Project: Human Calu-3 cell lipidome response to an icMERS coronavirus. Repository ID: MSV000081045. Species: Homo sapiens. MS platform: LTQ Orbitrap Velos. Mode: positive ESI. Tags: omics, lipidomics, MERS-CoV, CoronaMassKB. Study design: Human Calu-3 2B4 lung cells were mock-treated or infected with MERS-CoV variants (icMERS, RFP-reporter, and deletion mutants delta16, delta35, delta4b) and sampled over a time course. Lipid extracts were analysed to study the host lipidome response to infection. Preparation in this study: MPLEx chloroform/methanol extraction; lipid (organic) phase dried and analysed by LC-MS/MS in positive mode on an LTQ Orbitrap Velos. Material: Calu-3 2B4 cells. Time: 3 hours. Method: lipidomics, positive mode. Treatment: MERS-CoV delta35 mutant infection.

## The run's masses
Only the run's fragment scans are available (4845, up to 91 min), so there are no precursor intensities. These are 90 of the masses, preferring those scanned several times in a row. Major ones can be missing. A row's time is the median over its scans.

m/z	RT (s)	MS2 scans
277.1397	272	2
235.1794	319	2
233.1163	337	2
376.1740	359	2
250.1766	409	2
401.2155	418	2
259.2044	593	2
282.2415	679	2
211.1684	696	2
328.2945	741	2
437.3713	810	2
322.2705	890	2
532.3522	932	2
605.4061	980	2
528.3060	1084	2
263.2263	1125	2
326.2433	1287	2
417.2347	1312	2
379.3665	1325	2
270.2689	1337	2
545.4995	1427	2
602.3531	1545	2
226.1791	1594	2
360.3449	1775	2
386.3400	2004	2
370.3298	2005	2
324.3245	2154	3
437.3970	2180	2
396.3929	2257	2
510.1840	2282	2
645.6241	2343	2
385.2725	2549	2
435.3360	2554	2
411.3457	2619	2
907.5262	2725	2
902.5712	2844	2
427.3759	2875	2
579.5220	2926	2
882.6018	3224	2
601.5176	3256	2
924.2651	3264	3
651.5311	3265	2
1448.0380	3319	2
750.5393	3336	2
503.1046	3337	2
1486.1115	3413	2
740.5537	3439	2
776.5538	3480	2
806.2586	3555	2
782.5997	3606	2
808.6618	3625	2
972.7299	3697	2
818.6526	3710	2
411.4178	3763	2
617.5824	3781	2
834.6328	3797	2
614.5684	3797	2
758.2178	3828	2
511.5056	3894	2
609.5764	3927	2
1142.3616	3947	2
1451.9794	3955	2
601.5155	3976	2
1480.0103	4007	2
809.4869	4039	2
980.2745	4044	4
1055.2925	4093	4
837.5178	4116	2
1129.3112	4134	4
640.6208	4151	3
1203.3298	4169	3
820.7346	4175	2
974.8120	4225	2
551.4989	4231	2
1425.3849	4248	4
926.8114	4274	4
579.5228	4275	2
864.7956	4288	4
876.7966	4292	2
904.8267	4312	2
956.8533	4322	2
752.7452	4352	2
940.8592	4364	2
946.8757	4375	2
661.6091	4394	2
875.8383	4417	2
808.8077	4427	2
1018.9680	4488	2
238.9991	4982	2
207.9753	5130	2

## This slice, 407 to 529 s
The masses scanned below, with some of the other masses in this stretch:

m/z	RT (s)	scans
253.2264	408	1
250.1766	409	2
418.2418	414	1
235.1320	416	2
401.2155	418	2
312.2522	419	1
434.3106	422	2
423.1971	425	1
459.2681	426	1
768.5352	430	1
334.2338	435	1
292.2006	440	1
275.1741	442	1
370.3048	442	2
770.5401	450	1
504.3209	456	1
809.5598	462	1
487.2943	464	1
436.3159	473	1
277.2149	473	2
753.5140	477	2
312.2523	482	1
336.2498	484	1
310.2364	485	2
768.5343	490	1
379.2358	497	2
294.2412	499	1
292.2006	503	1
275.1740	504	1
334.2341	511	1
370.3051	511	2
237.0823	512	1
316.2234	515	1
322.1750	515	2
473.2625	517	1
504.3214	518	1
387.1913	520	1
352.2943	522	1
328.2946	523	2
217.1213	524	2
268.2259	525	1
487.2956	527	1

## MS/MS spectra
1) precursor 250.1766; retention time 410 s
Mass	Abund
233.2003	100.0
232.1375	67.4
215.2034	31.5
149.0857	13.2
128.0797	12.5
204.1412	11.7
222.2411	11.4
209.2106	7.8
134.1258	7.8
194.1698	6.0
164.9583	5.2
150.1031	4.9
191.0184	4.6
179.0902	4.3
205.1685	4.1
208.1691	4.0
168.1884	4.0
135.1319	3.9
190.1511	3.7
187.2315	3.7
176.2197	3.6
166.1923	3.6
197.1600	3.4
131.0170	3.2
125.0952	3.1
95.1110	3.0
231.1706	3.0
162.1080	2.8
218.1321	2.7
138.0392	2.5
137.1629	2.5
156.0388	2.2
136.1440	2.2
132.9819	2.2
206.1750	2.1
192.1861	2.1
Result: Best ion formula, uncertain: C13H25NNaO2+. Another ion of the same compound would help confirm this. Much of the strong signal is not assigned to this ion.

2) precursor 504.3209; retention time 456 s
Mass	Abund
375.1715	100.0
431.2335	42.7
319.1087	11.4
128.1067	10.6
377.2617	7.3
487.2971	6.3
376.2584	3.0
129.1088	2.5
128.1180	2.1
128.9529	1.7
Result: Best ion formula, uncertain: C29H47NO4P+.
Candidates for C29H43O4P [M+NH4]+, with the chance of each: CC(C)(C)c1cc2c(c(C(C)(C)C)c1)OP(=O)(O)Oc1c(cc(C(C)(C)C)cc1C(C)(C)C)C2, p=47% | not listed, p=53%

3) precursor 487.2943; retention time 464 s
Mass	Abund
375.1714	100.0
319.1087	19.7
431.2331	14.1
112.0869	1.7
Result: Losses from the precursor: C4H8 to 431.2331. [M+H]+ of C29H43O4P; best candidate, uncertain: CC(C)(C)c1cc2c(c(C(C)(C)C)c1)OP(=O)(O)Oc1c(cc(C(C)(C)C)cc1C(C)(C)C)C2.
Candidates for C29H43O4P [M+H]+, with the chance of each: CC(C)(C)c1cc2c(c(C(C)(C)C)c1)OP(=O)(O)Oc1c(cc(C(C)(C)C)cc1C(C)(C)C)C2, p=53% | CC(C)(C)c1ccc2c(C(C)(C)C)c1Cc1c(C(C)(C)C)ccc(c1C(C)(C)C)OP(=O)(O)O2, p=4% | COP1(=O)Oc2c(cc(C(C)(C)C)cc2C(C)(C)C)-c2cc(C(C)(C)C)cc(C(C)(C)C)c2O1, p=4% | CC(C)(C)c1cc2c(c(C(C)(C)C)c1)Cc1c(cc(C(C)(C)C)cc1C(C)(C)C)OP(=O)(O)O2, p=4% | not listed, p=35%

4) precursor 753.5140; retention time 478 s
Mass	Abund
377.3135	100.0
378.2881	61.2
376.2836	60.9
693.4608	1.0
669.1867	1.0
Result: Formula candidates: C41H74N2O8P+, score 0.10.

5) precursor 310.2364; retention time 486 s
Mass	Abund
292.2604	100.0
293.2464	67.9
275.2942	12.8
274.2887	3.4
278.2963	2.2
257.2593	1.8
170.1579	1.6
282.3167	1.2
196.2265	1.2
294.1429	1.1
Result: Composition C18H32NO3+; not identified further. This scan alone may not settle the call. Much of the strong signal is not assigned to this ion.

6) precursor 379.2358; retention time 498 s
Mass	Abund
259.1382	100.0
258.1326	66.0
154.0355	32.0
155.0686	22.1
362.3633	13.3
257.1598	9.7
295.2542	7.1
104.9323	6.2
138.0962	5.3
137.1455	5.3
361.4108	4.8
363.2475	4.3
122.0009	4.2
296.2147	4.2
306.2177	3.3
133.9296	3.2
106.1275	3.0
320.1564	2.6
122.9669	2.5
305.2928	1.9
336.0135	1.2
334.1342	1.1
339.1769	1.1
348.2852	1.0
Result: Composition C24H31N2O2+; not identified further. This scan alone may not settle the call. Much of the strong signal is not assigned to this ion.

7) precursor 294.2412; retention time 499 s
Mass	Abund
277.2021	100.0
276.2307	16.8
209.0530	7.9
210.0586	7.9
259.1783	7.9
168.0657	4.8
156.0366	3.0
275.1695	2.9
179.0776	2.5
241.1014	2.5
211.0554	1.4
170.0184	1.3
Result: Best ion formula, uncertain: C18H32NO2+.

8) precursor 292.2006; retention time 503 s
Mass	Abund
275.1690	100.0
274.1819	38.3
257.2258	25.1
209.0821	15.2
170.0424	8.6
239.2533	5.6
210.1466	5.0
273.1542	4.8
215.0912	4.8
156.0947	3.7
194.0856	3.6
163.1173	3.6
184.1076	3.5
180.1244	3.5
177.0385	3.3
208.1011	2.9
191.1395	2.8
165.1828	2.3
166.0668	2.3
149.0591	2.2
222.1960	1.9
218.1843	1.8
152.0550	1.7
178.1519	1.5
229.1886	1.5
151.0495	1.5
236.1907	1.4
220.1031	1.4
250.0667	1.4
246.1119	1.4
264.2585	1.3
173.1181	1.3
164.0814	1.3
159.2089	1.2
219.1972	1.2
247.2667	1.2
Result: Composition C16H26N3O2+; not identified further. This scan alone may not settle the call. Much of the strong signal is not assigned to this ion.

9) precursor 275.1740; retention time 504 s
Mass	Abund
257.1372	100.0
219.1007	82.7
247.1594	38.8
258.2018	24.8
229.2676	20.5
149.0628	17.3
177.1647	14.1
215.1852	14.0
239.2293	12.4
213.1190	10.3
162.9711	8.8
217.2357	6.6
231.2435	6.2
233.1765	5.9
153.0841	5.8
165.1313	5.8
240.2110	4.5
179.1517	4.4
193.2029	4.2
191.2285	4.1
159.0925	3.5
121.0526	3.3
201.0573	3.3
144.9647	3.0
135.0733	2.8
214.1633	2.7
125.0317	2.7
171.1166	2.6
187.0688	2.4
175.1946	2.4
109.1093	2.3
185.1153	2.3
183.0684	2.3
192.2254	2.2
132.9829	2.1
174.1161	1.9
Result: Best ion formula, uncertain: C16H23N2O2+. This scan alone may not settle the call. Much of the strong signal is not assigned to this ion.

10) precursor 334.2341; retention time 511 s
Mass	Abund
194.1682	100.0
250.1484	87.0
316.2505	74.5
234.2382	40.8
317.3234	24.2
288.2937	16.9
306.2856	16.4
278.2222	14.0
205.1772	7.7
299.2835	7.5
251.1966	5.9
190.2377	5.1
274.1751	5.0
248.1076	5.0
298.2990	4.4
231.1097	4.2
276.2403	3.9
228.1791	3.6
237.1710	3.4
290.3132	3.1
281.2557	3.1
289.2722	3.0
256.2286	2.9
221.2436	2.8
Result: Composition C18H33NNaO3+; not identified further. Another ion of the same compound would help confirm this.

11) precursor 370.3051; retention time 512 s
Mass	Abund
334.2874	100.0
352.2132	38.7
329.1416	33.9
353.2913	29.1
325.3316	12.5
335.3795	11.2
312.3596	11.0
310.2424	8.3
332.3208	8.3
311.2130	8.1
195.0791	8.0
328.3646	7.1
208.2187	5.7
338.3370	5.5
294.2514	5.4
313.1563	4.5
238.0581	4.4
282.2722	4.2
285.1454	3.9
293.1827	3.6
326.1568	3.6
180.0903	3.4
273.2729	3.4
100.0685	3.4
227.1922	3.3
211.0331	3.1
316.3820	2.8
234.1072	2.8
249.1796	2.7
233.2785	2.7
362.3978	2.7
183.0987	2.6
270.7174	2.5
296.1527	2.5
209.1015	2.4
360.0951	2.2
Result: Best ion formula, uncertain: C20H40N3O3+. This scan alone may not settle the call. Much of the strong signal is not assigned to this ion.

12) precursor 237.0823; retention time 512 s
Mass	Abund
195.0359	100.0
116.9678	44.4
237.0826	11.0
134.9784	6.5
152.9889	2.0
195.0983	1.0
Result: Likely inorganic or metal-containing ion.

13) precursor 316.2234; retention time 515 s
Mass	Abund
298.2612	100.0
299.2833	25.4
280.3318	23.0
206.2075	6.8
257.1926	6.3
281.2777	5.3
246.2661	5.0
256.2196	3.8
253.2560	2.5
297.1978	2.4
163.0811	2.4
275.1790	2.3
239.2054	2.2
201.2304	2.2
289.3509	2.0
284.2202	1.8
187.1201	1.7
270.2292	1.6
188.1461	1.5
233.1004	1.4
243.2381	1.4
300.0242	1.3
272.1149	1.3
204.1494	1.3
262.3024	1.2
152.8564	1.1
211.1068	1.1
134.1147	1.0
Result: Best ion formula, uncertain: C18H31NNaO2+. Another ion of the same compound would help confirm this. Much of the strong signal is not assigned to this ion.

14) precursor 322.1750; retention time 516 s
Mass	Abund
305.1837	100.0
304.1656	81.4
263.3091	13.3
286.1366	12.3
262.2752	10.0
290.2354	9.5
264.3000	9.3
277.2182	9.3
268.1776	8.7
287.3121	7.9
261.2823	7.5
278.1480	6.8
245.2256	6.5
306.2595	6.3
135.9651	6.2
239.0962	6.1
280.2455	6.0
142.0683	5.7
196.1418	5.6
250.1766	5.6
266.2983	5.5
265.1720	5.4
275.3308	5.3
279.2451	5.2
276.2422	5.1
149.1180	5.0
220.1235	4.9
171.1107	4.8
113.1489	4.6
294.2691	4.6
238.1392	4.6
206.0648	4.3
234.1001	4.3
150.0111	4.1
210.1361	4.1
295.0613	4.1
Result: Losses from the precursor: H2O to 304.1656. Best ion formula, uncertain: C16H24N3O4+. This scan alone may not settle the call. Much of the strong signal is not assigned to this ion.

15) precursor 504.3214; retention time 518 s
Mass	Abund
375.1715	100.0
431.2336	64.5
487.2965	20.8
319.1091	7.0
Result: Losses from the precursor: NH3 to 487.2965. Assigned ions: 487.2965 C29H44O4P+, 431.2336 C25H36O4P+, 375.1715 C21H28O4P+, 319.1091 C17H20O4P+. Best ion formula, uncertain: C29H47NO4P+.
Candidates for C29H43O4P [M+NH4]+, with the chance of each: CC(C)(C)c1cc2c(c(C(C)(C)C)c1)OP(=O)(O)Oc1c(cc(C(C)(C)C)cc1C(C)(C)C)C2, p=47% | not listed, p=53%

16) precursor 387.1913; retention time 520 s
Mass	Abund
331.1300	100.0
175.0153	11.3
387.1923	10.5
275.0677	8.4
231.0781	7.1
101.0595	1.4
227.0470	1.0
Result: Losses from the precursor: C4H8 to 331.1300. Formula candidates: C19H32O6P+, score 0.55; C24H28NaO3+, score 0.09. Under C19H32O6P+: fragments: 331.1300 C15H24O6P+, 175.0153 C6H8O4P+.

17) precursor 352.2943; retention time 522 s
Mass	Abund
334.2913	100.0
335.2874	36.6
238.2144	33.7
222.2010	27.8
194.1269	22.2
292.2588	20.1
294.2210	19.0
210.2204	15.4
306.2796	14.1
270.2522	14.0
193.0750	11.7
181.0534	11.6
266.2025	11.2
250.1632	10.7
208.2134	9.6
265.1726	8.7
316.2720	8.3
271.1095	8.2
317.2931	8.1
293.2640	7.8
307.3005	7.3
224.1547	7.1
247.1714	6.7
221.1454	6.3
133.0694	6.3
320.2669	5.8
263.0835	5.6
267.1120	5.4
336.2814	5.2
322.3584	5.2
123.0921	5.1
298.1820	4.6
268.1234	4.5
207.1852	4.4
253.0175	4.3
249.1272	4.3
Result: Best ion formula, uncertain: C20H38N3O2+. This scan alone may not settle the call. Much of the strong signal is not assigned to this ion.

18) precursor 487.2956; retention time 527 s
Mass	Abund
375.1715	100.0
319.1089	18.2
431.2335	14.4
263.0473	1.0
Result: [M+H]+ of C29H43O4P; best candidate, uncertain: CC(C)(C)c1cc2c(c(C(C)(C)C)c1)OP(=O)(O)Oc1c(cc(C(C)(C)C)cc1C(C)(C)C)C2. Likely class: Organic phosphoric acids and derivatives.
Candidates for C29H43O4P [M+H]+, with the chance of each: CC(C)(C)c1cc2c(c(C(C)(C)C)c1)OP(=O)(O)Oc1c(cc(C(C)(C)C)cc1C(C)(C)C)C2, p=54% | CC(C)(C)c1ccc2c(C(C)(C)C)c1Cc1c(C(C)(C)C)ccc(c1C(C)(C)C)OP(=O)(O)O2, p=4% | COP1(=O)Oc2c(cc(C(C)(C)C)cc2C(C)(C)C)-c2cc(C(C)(C)C)cc(C(C)(C)C)c2O1, p=4% | CC(C)(C)c1cc2c(c(C(C)(C)C)c1)Cc1c(cc(C(C)(C)C)cc1C(C)(C)C)OP(=O)(O)O2, p=4% | not listed, p=34%

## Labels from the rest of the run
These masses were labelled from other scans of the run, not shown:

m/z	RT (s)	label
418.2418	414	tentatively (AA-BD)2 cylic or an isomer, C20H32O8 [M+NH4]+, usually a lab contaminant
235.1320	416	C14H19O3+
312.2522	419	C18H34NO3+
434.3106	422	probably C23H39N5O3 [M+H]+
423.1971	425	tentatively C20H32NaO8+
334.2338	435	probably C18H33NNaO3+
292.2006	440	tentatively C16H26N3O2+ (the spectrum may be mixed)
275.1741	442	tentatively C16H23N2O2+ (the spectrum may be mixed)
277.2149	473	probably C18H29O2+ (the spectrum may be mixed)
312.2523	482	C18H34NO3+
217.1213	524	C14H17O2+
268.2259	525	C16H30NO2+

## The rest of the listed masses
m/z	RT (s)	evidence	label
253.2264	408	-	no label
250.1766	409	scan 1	tentatively C13H25NNaO2+ (the spectrum may be mixed)
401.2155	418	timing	probably [M+H]+ of the molecule that gives 418.2418 (tentatively (AA-BD)2 cylic or an isomer), usually a lab contaminant
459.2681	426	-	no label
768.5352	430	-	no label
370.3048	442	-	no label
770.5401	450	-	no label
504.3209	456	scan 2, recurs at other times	tentatively C29H47NO4P+ (perhaps background, or a peak's tail)
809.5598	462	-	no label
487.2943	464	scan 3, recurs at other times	tentatively CC(C)(C)c1cc2c(c(C(C)(C)C)c1)OP(=O)(O)Oc1c(cc(C(C)(C)C)cc1C(C)(C)C)C2, C29H43O4P [M+H]+, usually a lab contaminant (perhaps background, or a peak's tail)
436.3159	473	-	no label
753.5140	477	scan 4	no label
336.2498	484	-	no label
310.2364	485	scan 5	probably C18H32NO3+ (the spectrum may be mixed)
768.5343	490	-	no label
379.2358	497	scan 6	probably C24H31N2O2+ (the spectrum may be mixed)
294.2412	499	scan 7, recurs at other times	tentatively C18H32NO2+ (perhaps background, or a peak's tail)
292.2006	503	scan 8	probably C16H26N3O2+ (the spectrum may be mixed)
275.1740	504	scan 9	tentatively C16H23N2O2+ (the spectrum may be mixed)
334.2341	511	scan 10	probably C18H33NNaO3+
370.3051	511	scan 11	tentatively C20H40N3O3+ (the spectrum may be mixed)
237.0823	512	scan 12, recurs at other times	probably an inorganic or metal-containing ion (perhaps background, or a peak's tail)
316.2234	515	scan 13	tentatively C18H31NNaO2+ (the spectrum may be mixed)
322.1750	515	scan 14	tentatively C16H24N3O4+ (the spectrum may be mixed)
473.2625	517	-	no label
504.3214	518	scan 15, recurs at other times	tentatively C29H47NO4P+ (perhaps background, or a peak's tail)
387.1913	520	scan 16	no label
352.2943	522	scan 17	tentatively C20H38N3O2+ (the spectrum may be mixed)
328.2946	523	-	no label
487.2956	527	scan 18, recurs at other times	tentatively CC(C)(C)c1cc2c(c(C(C)(C)C)c1)OP(=O)(O)Oc1c(cc(C(C)(C)C)cc1C(C)(C)C)C2, C29H43O4P [M+H]+, usually a lab contaminant (perhaps background, or a peak's tail)

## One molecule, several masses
- At 414 s, 2 masses probably come from one molecule, tentatively (AA-BD)2 cylic or an isomer (C20H32O8), usually a lab contaminant: 418.2418 [M+NH4]+ and 401.2155 [M+H]+.